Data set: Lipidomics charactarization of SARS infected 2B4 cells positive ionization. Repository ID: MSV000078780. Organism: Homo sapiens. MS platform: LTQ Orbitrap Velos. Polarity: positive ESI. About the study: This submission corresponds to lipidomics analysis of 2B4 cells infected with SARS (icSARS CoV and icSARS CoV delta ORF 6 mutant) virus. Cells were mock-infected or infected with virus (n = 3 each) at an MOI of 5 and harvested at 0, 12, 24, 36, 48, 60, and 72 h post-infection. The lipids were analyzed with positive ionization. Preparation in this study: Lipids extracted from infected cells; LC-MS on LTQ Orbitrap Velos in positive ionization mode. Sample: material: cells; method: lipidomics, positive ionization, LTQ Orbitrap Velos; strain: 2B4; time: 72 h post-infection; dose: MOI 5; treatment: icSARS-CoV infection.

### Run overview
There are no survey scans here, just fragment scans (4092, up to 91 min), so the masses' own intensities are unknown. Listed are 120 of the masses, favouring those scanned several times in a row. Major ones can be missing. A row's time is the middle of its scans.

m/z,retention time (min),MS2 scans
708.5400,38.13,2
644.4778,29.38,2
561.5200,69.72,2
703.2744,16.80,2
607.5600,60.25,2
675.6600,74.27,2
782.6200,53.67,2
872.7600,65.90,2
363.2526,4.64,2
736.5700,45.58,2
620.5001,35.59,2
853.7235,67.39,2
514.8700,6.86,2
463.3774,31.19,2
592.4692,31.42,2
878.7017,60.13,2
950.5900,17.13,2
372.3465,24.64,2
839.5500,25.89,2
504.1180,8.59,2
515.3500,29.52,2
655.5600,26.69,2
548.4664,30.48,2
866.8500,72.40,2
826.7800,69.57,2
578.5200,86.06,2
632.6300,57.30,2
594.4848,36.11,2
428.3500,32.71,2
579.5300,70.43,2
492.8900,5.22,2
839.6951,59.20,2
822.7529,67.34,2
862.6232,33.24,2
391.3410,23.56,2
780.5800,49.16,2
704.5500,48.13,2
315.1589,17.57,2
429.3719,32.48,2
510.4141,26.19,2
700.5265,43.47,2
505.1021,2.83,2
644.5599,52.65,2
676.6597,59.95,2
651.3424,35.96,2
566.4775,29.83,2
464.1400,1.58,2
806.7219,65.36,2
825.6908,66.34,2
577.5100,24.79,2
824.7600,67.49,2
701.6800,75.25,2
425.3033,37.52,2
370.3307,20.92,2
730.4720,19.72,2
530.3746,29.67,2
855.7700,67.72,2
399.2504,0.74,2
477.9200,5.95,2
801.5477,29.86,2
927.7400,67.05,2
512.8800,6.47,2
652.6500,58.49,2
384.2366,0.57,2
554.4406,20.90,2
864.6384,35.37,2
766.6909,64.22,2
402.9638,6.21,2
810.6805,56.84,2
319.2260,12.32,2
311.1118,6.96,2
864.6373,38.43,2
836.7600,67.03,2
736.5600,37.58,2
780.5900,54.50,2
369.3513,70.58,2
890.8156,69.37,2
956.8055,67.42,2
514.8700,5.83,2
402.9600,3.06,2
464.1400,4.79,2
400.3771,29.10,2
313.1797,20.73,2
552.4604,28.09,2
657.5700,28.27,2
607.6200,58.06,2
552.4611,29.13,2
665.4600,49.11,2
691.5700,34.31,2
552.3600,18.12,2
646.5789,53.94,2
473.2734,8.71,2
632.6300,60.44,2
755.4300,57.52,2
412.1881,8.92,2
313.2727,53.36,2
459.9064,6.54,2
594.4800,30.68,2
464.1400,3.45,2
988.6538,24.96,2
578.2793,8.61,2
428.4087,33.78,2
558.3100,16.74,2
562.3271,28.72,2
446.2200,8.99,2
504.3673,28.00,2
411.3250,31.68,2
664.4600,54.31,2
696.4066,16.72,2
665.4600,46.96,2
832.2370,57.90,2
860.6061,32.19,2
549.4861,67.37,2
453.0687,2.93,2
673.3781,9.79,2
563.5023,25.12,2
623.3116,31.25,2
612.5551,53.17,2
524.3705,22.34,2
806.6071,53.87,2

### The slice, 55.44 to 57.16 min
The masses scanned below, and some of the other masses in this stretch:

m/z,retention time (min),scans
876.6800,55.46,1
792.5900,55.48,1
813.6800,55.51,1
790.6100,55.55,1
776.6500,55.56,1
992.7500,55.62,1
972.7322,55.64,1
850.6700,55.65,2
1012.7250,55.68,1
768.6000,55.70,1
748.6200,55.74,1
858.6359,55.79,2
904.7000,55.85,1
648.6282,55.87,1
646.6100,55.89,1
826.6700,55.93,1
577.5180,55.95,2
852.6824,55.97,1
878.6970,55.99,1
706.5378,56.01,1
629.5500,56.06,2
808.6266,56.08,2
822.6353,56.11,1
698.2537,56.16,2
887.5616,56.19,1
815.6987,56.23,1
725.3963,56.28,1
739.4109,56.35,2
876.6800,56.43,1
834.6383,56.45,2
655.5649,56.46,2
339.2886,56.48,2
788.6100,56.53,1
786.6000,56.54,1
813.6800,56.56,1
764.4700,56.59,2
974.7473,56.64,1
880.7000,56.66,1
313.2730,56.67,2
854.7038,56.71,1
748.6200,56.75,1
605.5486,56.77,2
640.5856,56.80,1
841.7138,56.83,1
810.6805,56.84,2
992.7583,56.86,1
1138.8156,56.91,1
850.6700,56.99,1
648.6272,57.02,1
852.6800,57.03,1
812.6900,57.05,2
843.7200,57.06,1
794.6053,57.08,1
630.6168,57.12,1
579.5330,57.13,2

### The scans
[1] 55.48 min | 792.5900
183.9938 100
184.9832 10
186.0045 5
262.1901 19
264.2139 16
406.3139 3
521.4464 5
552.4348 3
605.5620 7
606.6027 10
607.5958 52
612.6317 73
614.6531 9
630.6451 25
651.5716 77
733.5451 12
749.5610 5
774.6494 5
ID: Tentative composition C46H83NO7P+. This scan alone may not settle the call.
Assigned peaks:
651.5716: C44H75O3+ (C2H8NO4P lost)
605.5620: C36H78O4P+ (C10H5NO3 lost)

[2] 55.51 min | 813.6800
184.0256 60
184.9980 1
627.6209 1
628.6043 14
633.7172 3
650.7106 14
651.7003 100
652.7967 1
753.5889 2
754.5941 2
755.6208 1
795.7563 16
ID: A weak lead: SM 42:2;O2, C47H93N2O6P, [M+H]+. This scan alone may not settle the call.
Assigned peaks:
651.7003: C44H91O2+ (C3H3N2O4P lost)
628.6043: C42H78NO2+

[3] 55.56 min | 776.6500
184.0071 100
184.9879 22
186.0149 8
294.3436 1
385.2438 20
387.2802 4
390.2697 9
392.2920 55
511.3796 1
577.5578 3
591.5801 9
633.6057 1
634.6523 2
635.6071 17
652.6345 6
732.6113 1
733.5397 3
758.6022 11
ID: Tentative composition C44H91NO7P+. This scan alone may not settle the call.

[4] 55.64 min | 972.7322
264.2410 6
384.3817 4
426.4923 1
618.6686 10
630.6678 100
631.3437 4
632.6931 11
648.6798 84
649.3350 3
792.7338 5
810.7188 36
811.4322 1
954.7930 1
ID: Ion C54H102NO13+, likely [M+H]+ of C54H101NO13; structure open. Class: Sphingolipids. This scan alone may not settle the call.
Assigned peaks:
810.7188: C49H96NO7+ (C5H6O6 lost)

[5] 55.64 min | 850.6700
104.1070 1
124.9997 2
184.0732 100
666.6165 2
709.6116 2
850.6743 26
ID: Lipid: PC O-42:5 (C50H92NO7P, [M+H]+).
Assigned peaks:
850.6743: precursor
184.0732: C5H15NO4P+

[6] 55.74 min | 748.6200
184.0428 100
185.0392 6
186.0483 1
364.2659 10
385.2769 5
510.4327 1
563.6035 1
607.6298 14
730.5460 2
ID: Tentative composition C42H87NO7P+. This scan alone may not settle the call.

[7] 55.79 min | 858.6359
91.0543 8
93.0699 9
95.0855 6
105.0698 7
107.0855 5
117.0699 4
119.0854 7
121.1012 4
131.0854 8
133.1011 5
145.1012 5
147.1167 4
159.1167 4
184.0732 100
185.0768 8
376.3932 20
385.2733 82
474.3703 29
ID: Ion formula C51H89NO7P+; adduct and structure open. Class: Glycerophospholipids.
Assigned peaks:
474.3703: C26H53NO4P+
385.2733: C25H37O3+
376.3932: C26H50N+
184.0732: C5H15NO4P+
145.1012: C11H13+
133.1011: C10H13+
131.0854: C10H11+
121.1012: C9H13+
119.0854: C9H11+
117.0699: C9H9+
107.0855: C8H11+
105.0698: C8H9+
95.0855: C7H11+
93.0699: C7H9+
91.0543: C7H7+

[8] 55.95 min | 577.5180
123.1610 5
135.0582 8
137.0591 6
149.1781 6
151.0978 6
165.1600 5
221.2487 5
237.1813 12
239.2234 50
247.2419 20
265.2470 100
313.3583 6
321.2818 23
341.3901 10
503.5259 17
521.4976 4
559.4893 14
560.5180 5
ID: Tentative composition C37H69O4+. Much of the strong signal is not assigned to this ion.

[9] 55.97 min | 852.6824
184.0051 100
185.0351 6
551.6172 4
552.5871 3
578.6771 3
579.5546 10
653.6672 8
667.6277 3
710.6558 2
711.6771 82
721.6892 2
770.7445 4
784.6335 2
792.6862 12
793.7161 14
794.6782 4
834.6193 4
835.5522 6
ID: Tentative composition C50H95NO7P+. This scan alone may not settle the call.

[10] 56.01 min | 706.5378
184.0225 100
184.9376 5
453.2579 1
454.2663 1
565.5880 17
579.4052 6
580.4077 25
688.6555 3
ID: Tentative composition C38H77NO8P+. This scan alone may not settle the call.

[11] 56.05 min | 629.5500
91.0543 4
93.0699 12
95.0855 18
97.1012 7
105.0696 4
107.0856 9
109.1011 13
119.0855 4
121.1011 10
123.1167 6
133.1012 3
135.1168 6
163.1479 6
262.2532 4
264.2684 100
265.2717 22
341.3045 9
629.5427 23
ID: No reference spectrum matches. Formula: undetermined. By mass alone: 163.1479 C12H19+, 135.1168 C10H15+, 123.1167 C9H15+, 121.1011 C9H13+, 109.1011 C8H13+, 107.0856 C8H11+, 97.1012 C7H13+, 95.0855 C7H11+, 93.0699 C7H9+.

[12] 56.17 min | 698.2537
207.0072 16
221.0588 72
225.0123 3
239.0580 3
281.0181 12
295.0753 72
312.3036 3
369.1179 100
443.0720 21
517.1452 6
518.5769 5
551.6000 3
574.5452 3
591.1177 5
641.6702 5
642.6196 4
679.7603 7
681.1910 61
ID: Reads as siloxane background ion. This scan alone may not settle the call.

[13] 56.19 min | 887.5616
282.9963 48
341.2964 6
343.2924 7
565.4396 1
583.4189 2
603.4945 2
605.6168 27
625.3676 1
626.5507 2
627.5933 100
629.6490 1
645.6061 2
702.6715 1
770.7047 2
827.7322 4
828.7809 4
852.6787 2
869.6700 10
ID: Ion C47H84O13P+, likely [M+H]+ of C47H83O13P; structure open. This scan alone may not settle the call.
Assigned peaks:
627.5933: C39H79O5+

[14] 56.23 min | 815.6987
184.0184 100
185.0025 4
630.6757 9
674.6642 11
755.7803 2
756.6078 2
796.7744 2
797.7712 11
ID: Tentative composition C47H96N2O6P+.

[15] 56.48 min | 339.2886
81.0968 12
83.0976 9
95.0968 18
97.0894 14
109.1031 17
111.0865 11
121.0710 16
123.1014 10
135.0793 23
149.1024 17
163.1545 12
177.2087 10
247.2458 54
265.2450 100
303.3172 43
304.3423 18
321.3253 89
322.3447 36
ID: Ion formula C21H39O3+; adduct and structure open. This scan alone may not settle the call. Much of the strong signal is not assigned to this ion.

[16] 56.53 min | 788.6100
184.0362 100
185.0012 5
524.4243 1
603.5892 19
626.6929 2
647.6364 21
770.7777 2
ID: Tentative composition C44H85NO8P+. What was isolated is the M+2 isotope of that ion.

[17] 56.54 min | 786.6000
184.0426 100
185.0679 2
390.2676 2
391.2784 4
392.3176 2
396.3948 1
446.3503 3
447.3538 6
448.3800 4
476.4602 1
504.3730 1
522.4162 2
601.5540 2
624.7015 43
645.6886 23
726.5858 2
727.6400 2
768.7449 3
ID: Tentative composition C44H85NO8P+.
Assigned peaks:
448.3800: C28H50NO3+

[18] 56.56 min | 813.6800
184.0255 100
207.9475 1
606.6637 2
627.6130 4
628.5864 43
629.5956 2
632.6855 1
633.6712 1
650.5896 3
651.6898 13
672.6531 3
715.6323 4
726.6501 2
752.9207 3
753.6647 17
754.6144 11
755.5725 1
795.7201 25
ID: Tentative composition C47H94N2O6P+. This scan alone may not settle the call.

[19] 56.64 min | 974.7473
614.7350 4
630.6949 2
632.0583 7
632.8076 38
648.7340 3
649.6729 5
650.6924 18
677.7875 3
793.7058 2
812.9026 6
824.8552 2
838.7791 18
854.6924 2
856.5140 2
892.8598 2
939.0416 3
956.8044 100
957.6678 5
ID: Tentative composition C54H104NO13+. This scan alone may not settle the call. Much of the strong signal is not assigned to this ion.

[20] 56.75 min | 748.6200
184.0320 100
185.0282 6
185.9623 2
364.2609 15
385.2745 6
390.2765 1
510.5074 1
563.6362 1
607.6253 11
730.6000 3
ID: Tentative composition C42H87NO7P+. This scan alone may not settle the call.

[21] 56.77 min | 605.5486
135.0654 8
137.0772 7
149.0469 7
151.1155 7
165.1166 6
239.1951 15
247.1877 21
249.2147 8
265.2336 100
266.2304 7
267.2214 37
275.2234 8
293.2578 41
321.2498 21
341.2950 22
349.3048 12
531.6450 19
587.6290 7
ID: Ion formula C39H73O4+; adduct and structure open. This scan alone may not settle the call. Much of the strong signal is not assigned to this ion.

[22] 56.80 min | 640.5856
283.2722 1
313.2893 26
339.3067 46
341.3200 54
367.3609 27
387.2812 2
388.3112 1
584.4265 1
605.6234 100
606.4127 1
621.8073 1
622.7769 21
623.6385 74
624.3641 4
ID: Ion formula C39H78NO5+; adduct and structure open. Much of the strong signal is not assigned to this ion.

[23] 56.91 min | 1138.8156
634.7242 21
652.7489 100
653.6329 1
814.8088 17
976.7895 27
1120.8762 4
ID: Tentative composition C60H116NO18+. This scan alone may not settle the call.

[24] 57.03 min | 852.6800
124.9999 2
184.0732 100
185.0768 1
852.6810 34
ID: Likely the lipid PC O-42:4 (C50H94NO7P, [M+H]+).
Assigned peaks:
852.6810: precursor
184.0732: C5H15NO4P+

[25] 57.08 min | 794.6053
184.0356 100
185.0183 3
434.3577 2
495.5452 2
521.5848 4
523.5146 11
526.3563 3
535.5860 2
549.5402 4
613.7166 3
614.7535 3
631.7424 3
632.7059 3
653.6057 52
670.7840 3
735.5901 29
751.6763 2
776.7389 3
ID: Tentative composition C46H85NO7P+.

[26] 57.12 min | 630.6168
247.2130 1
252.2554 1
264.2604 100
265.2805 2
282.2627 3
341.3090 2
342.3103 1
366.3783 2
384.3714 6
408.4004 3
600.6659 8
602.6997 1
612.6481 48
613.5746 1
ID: Tentative composition C42H80NO2+. This scan alone may not settle the call. Much of the strong signal is not assigned to this ion.

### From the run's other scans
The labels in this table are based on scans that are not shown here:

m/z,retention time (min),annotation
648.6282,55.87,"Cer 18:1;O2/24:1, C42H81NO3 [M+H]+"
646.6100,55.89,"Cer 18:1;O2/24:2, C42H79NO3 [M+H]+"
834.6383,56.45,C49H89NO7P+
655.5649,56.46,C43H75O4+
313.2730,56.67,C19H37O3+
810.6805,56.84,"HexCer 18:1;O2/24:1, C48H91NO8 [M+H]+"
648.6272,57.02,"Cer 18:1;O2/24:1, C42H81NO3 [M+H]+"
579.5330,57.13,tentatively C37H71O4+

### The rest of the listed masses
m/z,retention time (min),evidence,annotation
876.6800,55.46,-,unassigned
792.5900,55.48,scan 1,tentatively C46H83NO7P+
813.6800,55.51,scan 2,"tentatively SM 42:2;O2, C47H93N2O6P [M+H]+"
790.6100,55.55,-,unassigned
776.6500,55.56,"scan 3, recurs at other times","tentatively C44H91NO7P+ (perhaps background, or a peak's tail)"
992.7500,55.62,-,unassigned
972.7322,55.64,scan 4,probably C54H101NO13 [M+H]+
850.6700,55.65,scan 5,"PC O-42:5, C50H92NO7P [M+H]+"
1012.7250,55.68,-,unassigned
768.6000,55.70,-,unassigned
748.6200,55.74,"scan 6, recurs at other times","tentatively C42H87NO7P+ (perhaps background, or a peak's tail)"
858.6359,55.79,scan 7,C51H89NO7P+
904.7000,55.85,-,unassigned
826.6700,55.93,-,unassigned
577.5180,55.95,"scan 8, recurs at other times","tentatively C37H69O4+ (the spectrum may be mixed) (perhaps background, or a peak's tail)"
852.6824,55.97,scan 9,tentatively C50H95NO7P+
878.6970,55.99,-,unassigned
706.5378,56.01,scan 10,tentatively C38H77NO8P+
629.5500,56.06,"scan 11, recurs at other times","unassigned (perhaps background, or a peak's tail)"
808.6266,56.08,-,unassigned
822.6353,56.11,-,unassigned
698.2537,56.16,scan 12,probably a siloxane background ion
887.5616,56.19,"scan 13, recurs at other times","probably C47H83O13P [M+H]+ (perhaps background, or a peak's tail)"
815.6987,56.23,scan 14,tentatively C47H96N2O6P+
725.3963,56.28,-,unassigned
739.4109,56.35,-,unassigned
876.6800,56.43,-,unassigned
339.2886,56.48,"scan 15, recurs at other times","probably C21H39O3+ (the spectrum may be mixed) (perhaps background, or a peak's tail)"
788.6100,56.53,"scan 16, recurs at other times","perhaps an isotope peak of C44H85NO8P+ (perhaps background, or a peak's tail)"
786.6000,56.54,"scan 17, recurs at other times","tentatively C44H85NO8P+ (perhaps background, or a peak's tail)"
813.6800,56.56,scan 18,tentatively C47H94N2O6P+
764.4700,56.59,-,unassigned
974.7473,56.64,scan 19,tentatively C54H104NO13+ (the spectrum may be mixed)
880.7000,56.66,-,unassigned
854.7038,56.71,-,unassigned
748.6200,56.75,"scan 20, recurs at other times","tentatively C42H87NO7P+ (perhaps background, or a peak's tail)"
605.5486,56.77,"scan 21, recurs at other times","probably C39H73O4+ (the spectrum may be mixed) (perhaps background, or a peak's tail)"
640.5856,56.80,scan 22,probably C39H78NO5+ (the spectrum may be mixed)
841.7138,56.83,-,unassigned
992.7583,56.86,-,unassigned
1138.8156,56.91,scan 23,tentatively C60H116NO18+
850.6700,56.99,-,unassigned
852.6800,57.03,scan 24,"likely PC O-42:4, C50H94NO7P [M+H]+"
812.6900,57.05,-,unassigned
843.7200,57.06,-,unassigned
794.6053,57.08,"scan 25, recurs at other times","tentatively C46H85NO7P+ (perhaps background, or a peak's tail)"
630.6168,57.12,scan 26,tentatively C42H80NO2+ (the spectrum may be mixed)